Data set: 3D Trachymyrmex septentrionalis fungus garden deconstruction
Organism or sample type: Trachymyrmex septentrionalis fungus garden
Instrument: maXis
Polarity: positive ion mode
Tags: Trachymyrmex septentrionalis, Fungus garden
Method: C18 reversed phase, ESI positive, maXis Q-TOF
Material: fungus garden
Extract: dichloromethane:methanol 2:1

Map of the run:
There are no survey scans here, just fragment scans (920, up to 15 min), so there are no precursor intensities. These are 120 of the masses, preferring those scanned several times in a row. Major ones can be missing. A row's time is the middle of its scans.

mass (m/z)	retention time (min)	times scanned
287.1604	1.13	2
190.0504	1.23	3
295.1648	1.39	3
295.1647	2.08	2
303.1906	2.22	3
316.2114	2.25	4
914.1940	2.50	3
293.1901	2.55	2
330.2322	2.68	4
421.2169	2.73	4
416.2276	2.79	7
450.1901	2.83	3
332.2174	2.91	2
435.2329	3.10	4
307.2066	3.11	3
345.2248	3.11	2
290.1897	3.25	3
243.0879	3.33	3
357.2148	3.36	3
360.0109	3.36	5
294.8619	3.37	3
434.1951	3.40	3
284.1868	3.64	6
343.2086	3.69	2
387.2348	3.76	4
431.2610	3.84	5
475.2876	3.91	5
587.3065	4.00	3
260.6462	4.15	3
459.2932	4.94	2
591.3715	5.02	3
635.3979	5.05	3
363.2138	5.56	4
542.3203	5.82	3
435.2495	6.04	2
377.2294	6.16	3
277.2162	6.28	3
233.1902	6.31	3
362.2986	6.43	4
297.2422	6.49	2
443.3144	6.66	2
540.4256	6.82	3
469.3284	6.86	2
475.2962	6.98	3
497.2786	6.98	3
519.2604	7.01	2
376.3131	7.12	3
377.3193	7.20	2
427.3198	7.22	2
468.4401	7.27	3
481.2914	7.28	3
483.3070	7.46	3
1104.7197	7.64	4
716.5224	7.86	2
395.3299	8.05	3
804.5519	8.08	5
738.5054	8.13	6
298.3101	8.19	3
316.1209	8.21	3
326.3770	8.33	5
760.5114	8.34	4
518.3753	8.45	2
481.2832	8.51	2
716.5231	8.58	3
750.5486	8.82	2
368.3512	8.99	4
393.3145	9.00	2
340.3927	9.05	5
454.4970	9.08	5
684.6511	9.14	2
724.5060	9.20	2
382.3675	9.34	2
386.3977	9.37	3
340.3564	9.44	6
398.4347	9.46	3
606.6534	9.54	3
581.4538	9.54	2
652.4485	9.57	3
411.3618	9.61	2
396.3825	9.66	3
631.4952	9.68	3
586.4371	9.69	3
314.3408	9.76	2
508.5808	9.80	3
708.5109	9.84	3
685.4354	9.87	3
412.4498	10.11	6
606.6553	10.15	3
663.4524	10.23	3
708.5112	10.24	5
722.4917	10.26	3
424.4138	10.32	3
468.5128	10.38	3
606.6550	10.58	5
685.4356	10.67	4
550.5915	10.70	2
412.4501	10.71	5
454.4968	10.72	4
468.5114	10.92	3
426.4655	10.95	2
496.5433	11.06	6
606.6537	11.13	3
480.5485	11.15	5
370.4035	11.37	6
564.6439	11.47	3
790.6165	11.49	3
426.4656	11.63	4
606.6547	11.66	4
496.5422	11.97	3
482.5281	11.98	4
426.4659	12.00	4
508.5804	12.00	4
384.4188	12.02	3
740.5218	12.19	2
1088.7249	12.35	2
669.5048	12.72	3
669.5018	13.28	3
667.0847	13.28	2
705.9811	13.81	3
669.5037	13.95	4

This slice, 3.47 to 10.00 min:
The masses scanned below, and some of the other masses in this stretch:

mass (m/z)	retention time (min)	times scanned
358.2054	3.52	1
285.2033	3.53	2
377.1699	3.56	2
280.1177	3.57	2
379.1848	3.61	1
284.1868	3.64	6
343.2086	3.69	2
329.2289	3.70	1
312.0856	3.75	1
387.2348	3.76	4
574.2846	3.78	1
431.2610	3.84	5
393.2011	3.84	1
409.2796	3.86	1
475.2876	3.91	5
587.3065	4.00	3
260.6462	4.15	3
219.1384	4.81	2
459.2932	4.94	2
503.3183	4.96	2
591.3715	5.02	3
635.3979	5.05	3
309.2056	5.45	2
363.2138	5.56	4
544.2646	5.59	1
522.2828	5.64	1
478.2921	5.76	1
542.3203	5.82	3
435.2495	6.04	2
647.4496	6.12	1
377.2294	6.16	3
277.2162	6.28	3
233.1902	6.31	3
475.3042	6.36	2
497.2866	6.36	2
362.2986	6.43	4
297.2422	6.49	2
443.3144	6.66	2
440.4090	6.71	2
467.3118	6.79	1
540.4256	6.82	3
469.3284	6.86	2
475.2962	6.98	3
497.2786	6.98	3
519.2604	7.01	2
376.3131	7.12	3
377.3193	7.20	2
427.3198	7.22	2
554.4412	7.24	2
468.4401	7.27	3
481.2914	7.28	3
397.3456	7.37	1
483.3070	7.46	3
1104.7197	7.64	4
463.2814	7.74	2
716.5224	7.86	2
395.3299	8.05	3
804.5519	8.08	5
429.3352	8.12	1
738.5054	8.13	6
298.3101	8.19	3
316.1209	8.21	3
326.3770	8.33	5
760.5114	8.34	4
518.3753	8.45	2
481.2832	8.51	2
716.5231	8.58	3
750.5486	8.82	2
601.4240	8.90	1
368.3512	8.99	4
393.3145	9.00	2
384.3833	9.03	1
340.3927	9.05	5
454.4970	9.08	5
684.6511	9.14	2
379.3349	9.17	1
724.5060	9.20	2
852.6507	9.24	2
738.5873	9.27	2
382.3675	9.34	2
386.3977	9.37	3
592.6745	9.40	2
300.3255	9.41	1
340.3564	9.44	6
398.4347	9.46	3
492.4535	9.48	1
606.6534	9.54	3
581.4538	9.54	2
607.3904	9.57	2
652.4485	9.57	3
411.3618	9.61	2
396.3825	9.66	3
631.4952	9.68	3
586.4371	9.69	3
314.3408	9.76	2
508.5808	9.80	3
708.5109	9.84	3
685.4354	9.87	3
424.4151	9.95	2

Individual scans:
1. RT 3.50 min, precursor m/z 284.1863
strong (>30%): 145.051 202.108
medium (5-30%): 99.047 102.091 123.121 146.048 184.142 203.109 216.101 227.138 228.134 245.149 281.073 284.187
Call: Tentative composition C15H26NO4+. Confidence 0.60.
Annotated peaks:
  m/z 102.091 C5H12NO+
  m/z 145.051 C6H9O4+
  m/z 202.108 C9H16NO4+
  m/z 284.187 precursor

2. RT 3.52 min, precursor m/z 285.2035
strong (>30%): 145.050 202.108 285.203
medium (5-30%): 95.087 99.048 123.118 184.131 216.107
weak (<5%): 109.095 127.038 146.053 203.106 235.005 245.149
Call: Unknown.

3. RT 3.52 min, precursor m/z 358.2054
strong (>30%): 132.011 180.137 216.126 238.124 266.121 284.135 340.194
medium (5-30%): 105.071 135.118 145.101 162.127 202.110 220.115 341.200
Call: By mass alone: 135.118 C10H15+, 105.071 C8H9+.

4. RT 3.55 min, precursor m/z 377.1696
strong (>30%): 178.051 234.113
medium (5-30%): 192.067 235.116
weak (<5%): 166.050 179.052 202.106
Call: Ion C19H25N2O6+, likely [M+H]+ of C19H24N2O6; structure open. Confidence 0.84. Likely class: Carboxylic acids and derivatives.
Annotated peaks:
  m/z 166.050 C8H8NO3+
  m/z 178.051 C9H8NO3+
  m/z 192.067 C10H10NO3+
  m/z 234.113 C13H16NO3+
Candidates for C19H24N2O6 [M+H]+, with the chance of each:
  CC(C)CC(C(=O)N1CCCC1C(=O)O)N1Cc2c(O)cc(O)cc2C1=O (in silico) (0.18)
  something else (0.82)

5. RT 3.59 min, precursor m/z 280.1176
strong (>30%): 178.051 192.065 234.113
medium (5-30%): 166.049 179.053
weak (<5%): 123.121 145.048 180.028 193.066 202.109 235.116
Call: Ion C14H18NO5+, likely [M+H]+ of C14H17NO5; structure open. Confidence 0.98.
Annotated peaks:
  m/z 166.049 C8H8NO3+
  m/z 178.051 C9H8NO3+
  m/z 192.065 C10H10NO3+
  m/z 234.113 C13H16NO3+
Candidates for C14H17NO5 [M+H]+, with the chance of each:
  CC(C)CC(C(=O)O)N1Cc2c(O)cc(O)cc2C1=O (in silico) (0.22)
  something else (0.78)

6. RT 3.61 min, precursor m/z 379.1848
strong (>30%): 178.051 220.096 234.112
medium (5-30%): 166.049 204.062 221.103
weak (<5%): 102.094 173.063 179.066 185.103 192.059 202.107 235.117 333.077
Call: Ranked ion formulas (unconfirmed): C19H27N2O6+ 0.10.

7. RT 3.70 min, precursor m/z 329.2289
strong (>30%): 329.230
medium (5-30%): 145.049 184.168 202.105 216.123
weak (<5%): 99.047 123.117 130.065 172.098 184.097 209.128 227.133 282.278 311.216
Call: By mass alone: 123.117 C9H15+.

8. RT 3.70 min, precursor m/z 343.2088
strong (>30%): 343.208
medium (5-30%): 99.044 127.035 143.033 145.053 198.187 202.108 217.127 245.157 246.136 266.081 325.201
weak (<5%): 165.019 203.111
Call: Composition C16H32NaO6+; not identified further. A better scan would help confirm this.

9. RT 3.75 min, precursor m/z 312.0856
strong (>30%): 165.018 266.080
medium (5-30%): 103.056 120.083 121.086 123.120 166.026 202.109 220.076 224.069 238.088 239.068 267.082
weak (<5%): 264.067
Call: Ion C17H14NO5+, likely [M+H]+ of C17H13NO5; structure open. Confidence 0.92.
Annotated peaks:
  m/z 165.018 C8H5O4+
  m/z 220.076 C15H10NO+
  m/z 238.088 C15H12NO2+
  m/z 264.067 C16H10NO3+
  m/z 266.080 C16H12NO3+

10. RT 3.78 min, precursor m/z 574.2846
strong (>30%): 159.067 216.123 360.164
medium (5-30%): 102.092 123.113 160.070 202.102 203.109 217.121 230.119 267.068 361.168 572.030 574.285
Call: Tentative composition C27H44NO12+. A better scan would help confirm this. Confidence 0.76.
Annotated peaks:
  m/z 102.092 C5H12NO+
  m/z 203.109 C13H15O2+
  m/z 216.123 C10H18NO4+
  m/z 230.119 C14H16NO2+
  m/z 574.285 precursor

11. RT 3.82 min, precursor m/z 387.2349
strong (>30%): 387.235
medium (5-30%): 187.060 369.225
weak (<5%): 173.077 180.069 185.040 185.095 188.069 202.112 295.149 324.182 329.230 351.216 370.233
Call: Ion C18H36NaO7+, likely [M+Na]+ of C18H36O7; structure open. Confidence 0.98.
Annotated peaks:
  m/z 329.230 C16H34NaO5+
  m/z 369.225 C18H34NaO6+
  m/z 387.235 precursor

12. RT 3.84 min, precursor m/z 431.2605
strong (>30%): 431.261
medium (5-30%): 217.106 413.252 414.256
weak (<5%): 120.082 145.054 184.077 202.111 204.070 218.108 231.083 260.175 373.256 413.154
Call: Ion C20H40NaO8+, likely [M+Na]+ of C20H40O8; structure open. A better scan would help confirm this. Confidence 0.74.
Annotated peaks:
  m/z 217.106 C8H18NaO5+
  m/z 231.083 C8H16NaO6+
  m/z 373.256 C18H38NaO6+
  m/z 413.252 C20H38NaO7+
  m/z 431.261 precursor

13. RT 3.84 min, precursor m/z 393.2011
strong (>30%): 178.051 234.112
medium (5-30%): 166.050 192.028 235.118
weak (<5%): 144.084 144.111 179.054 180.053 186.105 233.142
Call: Tentative composition C20H29N2O6+. Confidence 0.66.
Annotated peaks:
  m/z 166.050 C8H8NO3+
  m/z 178.051 C9H8NO3+
  m/z 234.112 C13H16NO3+

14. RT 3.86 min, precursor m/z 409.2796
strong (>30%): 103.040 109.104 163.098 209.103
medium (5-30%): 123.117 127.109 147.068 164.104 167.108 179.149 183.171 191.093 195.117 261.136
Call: Comes out with scan 12, and the two masses fit one molecule, C20H40O8, as [M+Na]+ there and [M+H]+ here. That would make the ion C20H41O8+.
Annotated peaks:
  m/z 103.040 C4H7O3+
  m/z 123.117 C9H15+
  m/z 163.098 C7H15O4+
  m/z 167.108 C10H15O2+
  m/z 191.093 C8H15O5+
  m/z 195.117 C15H15+
  m/z 209.103 C8H17O6+

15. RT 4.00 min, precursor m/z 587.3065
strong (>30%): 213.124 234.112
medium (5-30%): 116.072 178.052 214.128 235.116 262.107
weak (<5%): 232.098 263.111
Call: Composition C30H43N4O8+; not identified further. Another ion of the same compound would help confirm this. Confidence 0.93.
Annotated peaks:
  m/z 178.052 C9H8NO3+
  m/z 213.124 C10H17N2O3+
  m/z 234.112 C13H16NO3+

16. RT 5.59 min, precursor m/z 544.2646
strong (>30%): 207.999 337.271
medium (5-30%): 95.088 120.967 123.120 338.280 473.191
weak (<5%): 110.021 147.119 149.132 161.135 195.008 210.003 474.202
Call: Probably LPS 18:2, C24H44NO9P, as [M+Na]+. Confidence 0.74.
Annotated peaks:
  m/z 207.999 C3H8NNaO6P+
  m/z 337.271 C19H38NaO3+
  m/z 473.191 C20H35NaO9P+

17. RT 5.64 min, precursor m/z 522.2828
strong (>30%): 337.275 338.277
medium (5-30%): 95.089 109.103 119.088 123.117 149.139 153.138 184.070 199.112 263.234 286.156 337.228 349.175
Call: Appears at about the same time as scan 16, and the two masses fit one molecule, C24H44NO9P, as [M+Na]+ there and [M+H]+ here. The ion is then C24H45NO9P+.
Annotated peaks:
  m/z 123.117 C9H15+
  m/z 199.112 C14H15O+
  m/z 286.156 C14H25NO3P+
  m/z 337.275 C21H37O3+

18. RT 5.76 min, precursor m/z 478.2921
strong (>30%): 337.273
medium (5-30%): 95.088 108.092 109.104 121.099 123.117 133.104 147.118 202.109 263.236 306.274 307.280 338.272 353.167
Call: Fragments are those of a lysophosphatidylethanolamine. Mass fits LPE 18:2, C23H44NO7P, as [M+H]+. The chain is known only by its carbons and double bonds.
Annotated peaks:
  m/z 123.117 C9H15+
  m/z 147.118 C11H15+
  m/z 202.109 C9H16NO4+
  m/z 263.236 C18H31O+
  m/z 337.273 C21H37O3+
  m/z 338.272 C20H36NO3+

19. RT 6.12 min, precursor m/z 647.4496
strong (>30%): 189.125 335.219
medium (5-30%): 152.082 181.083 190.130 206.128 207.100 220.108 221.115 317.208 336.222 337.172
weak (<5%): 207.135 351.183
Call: Composition C36H64NaO8+; not identified further. Confidence 0.96. Likely class: Fatty Acyls.
Annotated peaks:
  m/z 181.083 C8H14NaO3+
  m/z 189.125 C11H18NaO+
  m/z 207.100 C10H16NaO3+
  m/z 221.115 C11H18NaO3+
  m/z 317.208 C18H30NaO3+
  m/z 335.219 C18H32NaO4+
  m/z 351.183 C19H27O6+

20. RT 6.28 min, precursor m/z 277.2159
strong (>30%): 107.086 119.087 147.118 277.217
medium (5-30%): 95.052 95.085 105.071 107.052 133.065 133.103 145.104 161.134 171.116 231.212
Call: Composition C18H29O2+; not identified further. Confidence 1.00.
Annotated peaks:
  m/z 95.085 C7H11+
  m/z 107.086 C8H11+
  m/z 119.087 C9H11+
  m/z 133.065 C9H9O+
  m/z 147.118 C11H15+
  m/z 161.134 C12H17+
  m/z 231.212 C17H27+
  m/z 277.217 precursor

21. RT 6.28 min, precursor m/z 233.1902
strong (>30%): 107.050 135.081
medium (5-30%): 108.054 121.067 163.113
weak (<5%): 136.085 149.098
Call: Composition C16H25O+; not identified further. Confidence 1.00.
Annotated peaks:
  m/z 107.050 C7H7O+
  m/z 135.081 C9H11O+
  m/z 163.113 C11H15O+

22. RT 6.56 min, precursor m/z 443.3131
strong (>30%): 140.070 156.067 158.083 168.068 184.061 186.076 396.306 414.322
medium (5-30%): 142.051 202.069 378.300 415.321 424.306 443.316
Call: Tentative composition C28H43O4+. A better scan would help confirm this. Much of the strong signal is not assigned to this ion.

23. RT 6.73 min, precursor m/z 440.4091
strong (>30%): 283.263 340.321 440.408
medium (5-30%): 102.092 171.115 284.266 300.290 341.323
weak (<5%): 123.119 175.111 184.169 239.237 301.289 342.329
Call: Ion C27H54NO3+, likely [M+H]+ of C27H53NO3; structure open. Confidence 0.93.
Annotated peaks:
  m/z 102.092 C5H12NO+
  m/z 283.263 C18H35O2+
  m/z 300.290 C18H38NO2+
  m/z 340.321 C21H42NO2+
  m/z 440.408 precursor
Candidates for C27H53NO3 [M+H]+, with the chance of each:
  CCCCCCCCCCCCCCCC(=O)OCCN1C(C)(C)CC(O)CC1(C)C (in silico) (0.20)
  something else (0.80)

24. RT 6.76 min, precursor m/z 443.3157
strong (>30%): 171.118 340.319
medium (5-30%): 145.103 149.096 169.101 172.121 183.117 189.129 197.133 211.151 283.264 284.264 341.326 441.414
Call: Composition C28H43O4+; not identified further. Confidence 0.99.
Annotated peaks:
  m/z 149.096 C10H13O+
  m/z 169.101 C13H13+
  m/z 171.118 C13H15+
  m/z 183.117 C14H15+
  m/z 189.129 C13H17O+
  m/z 197.133 C15H17+
  m/z 283.264 C18H35O2+

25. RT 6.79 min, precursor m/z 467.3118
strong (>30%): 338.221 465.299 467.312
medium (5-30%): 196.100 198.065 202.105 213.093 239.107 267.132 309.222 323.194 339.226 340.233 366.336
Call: Composition C28H44NaO4+; not identified further. Another ion of the same compound would help confirm this. Confidence 0.96.
Annotated peaks:
  m/z 198.065 C11H11NaO2+•
  m/z 213.093 C14H13O2+
  m/z 239.107 C16H15O2+
  m/z 309.222 C22H29O+
  m/z 338.221 C21H31NaO2+•
  m/z 467.312 precursor

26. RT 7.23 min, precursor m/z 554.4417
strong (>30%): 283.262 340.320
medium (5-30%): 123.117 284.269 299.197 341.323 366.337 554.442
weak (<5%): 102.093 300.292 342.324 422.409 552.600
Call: Composition C32H60NO6+; not identified further. Confidence 0.96. Likely class: Fatty Acyls.
Annotated peaks:
  m/z 102.093 C5H12NO+
  m/z 123.117 C9H15+
  m/z 283.262 C18H35O2+
  m/z 340.320 C21H42NO2+
  m/z 366.337 C23H44NO2+
  m/z 554.442 precursor

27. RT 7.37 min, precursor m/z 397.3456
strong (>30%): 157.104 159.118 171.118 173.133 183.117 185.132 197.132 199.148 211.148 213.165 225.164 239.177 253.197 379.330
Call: Composition C28H45O+; not identified further. Confidence 1.00. Likely class: Steroids and steroid derivatives.
Annotated peaks:
  m/z 159.118 C12H15+
  m/z 171.118 C13H15+
  m/z 173.133 C13H17+
  m/z 183.117 C14H15+
  m/z 185.132 C14H17+
  m/z 197.132 C15H17+
  m/z 199.148 C15H19+
  m/z 211.148 C16H19+
  m/z 213.165 C16H21+
  m/z 225.164 C17H21+
  m/z 253.197 C19H25+

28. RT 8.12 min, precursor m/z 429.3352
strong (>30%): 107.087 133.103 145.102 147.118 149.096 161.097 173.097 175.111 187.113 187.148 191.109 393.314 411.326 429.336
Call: Ion C28H45O3+, likely [M+H]+ of C28H44O3; structure open. Confidence 0.77.
Annotated peaks:
  m/z 145.102 C11H13+
  m/z 147.118 C11H15+
  m/z 149.096 C10H13O+
  m/z 161.097 C11H13O+
  m/z 173.097 C12H13O+
  m/z 175.111 C12H15O+
  m/z 187.113 C13H15O+
  m/z 187.148 C14H19+
  m/z 191.109 C12H15O2+
  m/z 411.326 C28H43O2+
  m/z 429.336 precursor
Candidates for C28H44O3 [M+H]+, with the chance of each:
  Ergosterol peroxide, CC(C)C(C)C=CC(C)C1CCC2C1(C)CCC1C23C=CC2(CC(O)CCC12C)OO3 (0.30)
  CC(C)CC=CC(C)C1CCC2C1(C)CCC1C23C=CC2(CC(C)(O)CCC12C)OO3 (0.09)
  CC(C)C(C)C=CC(C)C1CCC2(C)C1CCC1C3(C)CCC(O)CC34C=CC12OO4 (0.04)
  something else (0.57)

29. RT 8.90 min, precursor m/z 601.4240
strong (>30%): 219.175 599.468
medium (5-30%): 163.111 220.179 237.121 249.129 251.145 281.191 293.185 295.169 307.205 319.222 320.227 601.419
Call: Tentative composition C40H57O4+.

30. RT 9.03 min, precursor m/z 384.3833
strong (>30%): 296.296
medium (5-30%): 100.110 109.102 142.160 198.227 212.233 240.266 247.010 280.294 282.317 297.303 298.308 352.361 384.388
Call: Composition C24H50NO2+; not identified further. Confidence 0.96.
Annotated peaks:
  m/z 109.102 C8H13+
  m/z 142.160 C9H20N+
  m/z 282.317 C19H40N+
  m/z 296.296 C19H38NO+
  m/z 352.361 C23H46NO+
  m/z 384.388 precursor

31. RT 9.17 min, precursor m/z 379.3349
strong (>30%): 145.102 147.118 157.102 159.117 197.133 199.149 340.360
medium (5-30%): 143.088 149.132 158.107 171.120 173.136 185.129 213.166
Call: Composition C28H43+; not identified further. Confidence 0.96.
Annotated peaks:
  m/z 145.102 C11H13+
  m/z 147.118 C11H15+
  m/z 149.132 C11H17+
  m/z 157.102 C12H13+
  m/z 159.117 C12H15+
  m/z 197.133 C15H17+
  m/z 199.149 C15H19+
  m/z 213.166 C16H21+

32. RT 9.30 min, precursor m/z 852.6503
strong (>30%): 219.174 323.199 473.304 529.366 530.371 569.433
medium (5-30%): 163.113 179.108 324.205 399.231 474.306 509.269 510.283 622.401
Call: By mass alone: 163.113 C11H15O+.

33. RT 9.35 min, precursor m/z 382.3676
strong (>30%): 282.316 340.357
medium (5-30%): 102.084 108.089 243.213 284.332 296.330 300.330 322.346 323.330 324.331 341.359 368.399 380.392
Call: Composition C24H48NO2+; not identified further. Confidence 0.95.
Annotated peaks:
  m/z 282.316 C19H40N+
  m/z 284.332 C19H42N+
  m/z 323.330 C22H43O+
  m/z 340.357 C22H46NO+

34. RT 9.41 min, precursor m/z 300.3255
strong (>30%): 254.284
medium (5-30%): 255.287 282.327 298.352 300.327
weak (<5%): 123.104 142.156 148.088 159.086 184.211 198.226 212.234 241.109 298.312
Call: Composition C19H42NO+; not identified further. Confidence 1.00.
Annotated peaks:
  m/z 254.284 C17H36N+
  m/z 300.327 precursor

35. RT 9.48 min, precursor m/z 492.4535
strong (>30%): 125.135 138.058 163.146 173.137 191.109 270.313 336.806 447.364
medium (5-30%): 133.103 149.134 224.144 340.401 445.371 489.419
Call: No confident match or formula.

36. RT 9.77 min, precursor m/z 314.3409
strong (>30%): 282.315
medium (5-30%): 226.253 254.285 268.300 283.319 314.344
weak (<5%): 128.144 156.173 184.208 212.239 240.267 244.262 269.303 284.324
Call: Ion C20H44NO+, likely [M+H]+ of C20H43NO; structure open. Confidence 0.92.
Annotated peaks:
  m/z 128.144 C8H18N+
  m/z 226.253 C15H32N+
  m/z 254.285 C17H36N+
  m/z 268.300 C18H38N+
  m/z 282.315 C19H40N+
  m/z 314.344 precursor

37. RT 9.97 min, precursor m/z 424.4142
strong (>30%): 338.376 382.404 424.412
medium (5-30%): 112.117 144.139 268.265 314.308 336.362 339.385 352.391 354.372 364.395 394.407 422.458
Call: Composition C27H54NO2+; not identified further. Confidence 0.90.
Annotated peaks:
  m/z 144.139 C8H18NO+
  m/z 268.265 C17H34NO+
  m/z 314.308 C19H40NO2+
  m/z 336.362 C23H46N+
  m/z 354.372 C23H48NO+
  m/z 364.395 C25H50N+
  m/z 382.404 C25H52NO+
  m/z 394.407 C26H52NO+
  m/z 424.412 precursor

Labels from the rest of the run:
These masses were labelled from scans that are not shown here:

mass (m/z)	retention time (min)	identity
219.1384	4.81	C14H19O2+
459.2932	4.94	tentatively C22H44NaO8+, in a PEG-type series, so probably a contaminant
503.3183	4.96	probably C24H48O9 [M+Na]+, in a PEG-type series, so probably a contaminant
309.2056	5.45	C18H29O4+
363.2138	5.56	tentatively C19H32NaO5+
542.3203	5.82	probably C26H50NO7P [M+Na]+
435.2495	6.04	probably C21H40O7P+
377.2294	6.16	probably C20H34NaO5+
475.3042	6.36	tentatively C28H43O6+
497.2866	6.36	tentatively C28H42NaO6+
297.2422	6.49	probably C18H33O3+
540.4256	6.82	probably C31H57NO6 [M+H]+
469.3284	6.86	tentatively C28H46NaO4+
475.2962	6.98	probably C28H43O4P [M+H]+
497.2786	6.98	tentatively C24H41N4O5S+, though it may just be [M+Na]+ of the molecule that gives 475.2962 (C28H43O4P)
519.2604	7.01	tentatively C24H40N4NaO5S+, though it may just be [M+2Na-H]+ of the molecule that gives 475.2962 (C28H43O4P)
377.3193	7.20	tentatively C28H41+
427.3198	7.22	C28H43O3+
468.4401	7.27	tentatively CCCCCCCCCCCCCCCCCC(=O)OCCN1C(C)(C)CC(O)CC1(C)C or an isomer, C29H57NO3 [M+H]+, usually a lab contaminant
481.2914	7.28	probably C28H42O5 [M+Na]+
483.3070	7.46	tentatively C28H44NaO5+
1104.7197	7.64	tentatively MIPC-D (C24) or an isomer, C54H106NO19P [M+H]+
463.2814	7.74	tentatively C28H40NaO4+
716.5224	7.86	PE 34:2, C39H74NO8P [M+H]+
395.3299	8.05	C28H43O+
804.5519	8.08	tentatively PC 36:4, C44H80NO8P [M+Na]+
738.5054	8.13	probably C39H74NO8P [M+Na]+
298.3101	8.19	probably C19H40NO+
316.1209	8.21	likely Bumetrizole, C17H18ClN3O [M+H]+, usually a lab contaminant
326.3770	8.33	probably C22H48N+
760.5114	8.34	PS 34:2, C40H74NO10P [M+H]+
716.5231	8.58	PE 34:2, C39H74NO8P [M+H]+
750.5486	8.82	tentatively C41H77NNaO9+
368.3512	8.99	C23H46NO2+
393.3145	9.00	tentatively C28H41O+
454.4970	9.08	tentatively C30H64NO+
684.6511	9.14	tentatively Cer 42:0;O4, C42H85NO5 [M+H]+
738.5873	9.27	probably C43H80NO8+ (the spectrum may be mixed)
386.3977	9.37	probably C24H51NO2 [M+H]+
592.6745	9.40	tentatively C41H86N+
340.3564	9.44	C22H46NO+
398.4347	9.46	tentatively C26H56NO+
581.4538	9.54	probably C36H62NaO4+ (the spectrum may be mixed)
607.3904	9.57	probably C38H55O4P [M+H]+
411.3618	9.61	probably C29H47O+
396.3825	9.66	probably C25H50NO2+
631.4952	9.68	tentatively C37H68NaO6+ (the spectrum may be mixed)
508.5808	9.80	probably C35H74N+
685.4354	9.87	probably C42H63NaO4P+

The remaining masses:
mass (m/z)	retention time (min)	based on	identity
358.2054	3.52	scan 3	unknown
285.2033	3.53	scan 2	unknown
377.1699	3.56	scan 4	probably C19H24N2O6 [M+H]+
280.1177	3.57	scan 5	probably C14H17NO5 [M+H]+
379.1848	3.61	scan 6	unknown
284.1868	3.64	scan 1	tentatively C15H26NO4+
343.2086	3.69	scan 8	probably C16H32NaO6+, in a PEG-type series, so probably a contaminant
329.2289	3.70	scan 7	unknown
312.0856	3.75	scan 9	probably C17H13NO5 [M+H]+
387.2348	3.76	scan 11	probably C18H36O7 [M+Na]+, in a PEG-type series, so probably a contaminant
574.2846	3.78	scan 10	tentatively C27H44NO12+
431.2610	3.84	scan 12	probably C20H40O8 [M+Na]+, in a PEG-type series, so probably a contaminant
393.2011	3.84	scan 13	tentatively C20H29N2O6+
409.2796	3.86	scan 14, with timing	probably [M+H]+ of the molecule that gives 431.2610 (C20H40O8), in a PEG-type series, so probably a contaminant
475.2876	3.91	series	probably a PEG-type polymer or detergent, one of a series with steps of C2H4O
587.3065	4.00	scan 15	probably C30H43N4O8+
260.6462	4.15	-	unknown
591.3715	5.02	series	probably a PEG-type polymer or detergent, one of a series with steps of C2H4O
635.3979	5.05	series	probably a PEG-type polymer or detergent, one of a series with steps of C2H4O
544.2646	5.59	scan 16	likely LPS 18:2, C24H44NO9P [M+Na]+
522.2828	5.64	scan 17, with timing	probably [M+H]+ of the molecule that gives 544.2646 (likely LPS 18:2)
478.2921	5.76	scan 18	LPE 18:2, C23H44NO7P [M+H]+
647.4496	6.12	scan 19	C36H64NaO8+
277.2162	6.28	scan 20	C18H29O2+
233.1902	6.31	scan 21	C16H25O+
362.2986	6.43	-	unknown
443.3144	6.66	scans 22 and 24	tentatively C28H43O4+ (the spectrum may be mixed)
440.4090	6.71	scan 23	probably C27H53NO3 [M+H]+
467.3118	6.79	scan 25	probably C28H44NaO4+
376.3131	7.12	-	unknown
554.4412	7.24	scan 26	C32H60NO6+
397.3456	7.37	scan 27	C28H45O+
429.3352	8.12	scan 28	probably C28H44O3 [M+H]+
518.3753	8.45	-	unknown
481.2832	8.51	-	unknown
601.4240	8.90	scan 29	tentatively C40H57O4+
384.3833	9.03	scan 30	C24H50NO2+
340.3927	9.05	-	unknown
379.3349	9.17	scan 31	C28H43+
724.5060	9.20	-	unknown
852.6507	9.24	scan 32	unknown
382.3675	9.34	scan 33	C24H48NO2+
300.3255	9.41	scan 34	C19H42NO+
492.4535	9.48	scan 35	unknown
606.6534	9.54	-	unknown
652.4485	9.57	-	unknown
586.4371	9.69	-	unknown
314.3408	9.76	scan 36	probably C20H43NO [M+H]+
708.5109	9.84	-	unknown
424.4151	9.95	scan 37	C27H54NO2+

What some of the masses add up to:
- At 3.84 min, 2 masses probably come from one molecule, C20H40O8, in a PEG-type series, so probably a contaminant: 431.2610 [M+Na]+ and 409.2796 [M+H]+.
- At 5.59 min, 2 masses probably come from one molecule, likely LPS 18:2 (C24H44NO9P): 544.2646 [M+Na]+ and 522.2828 [M+H]+.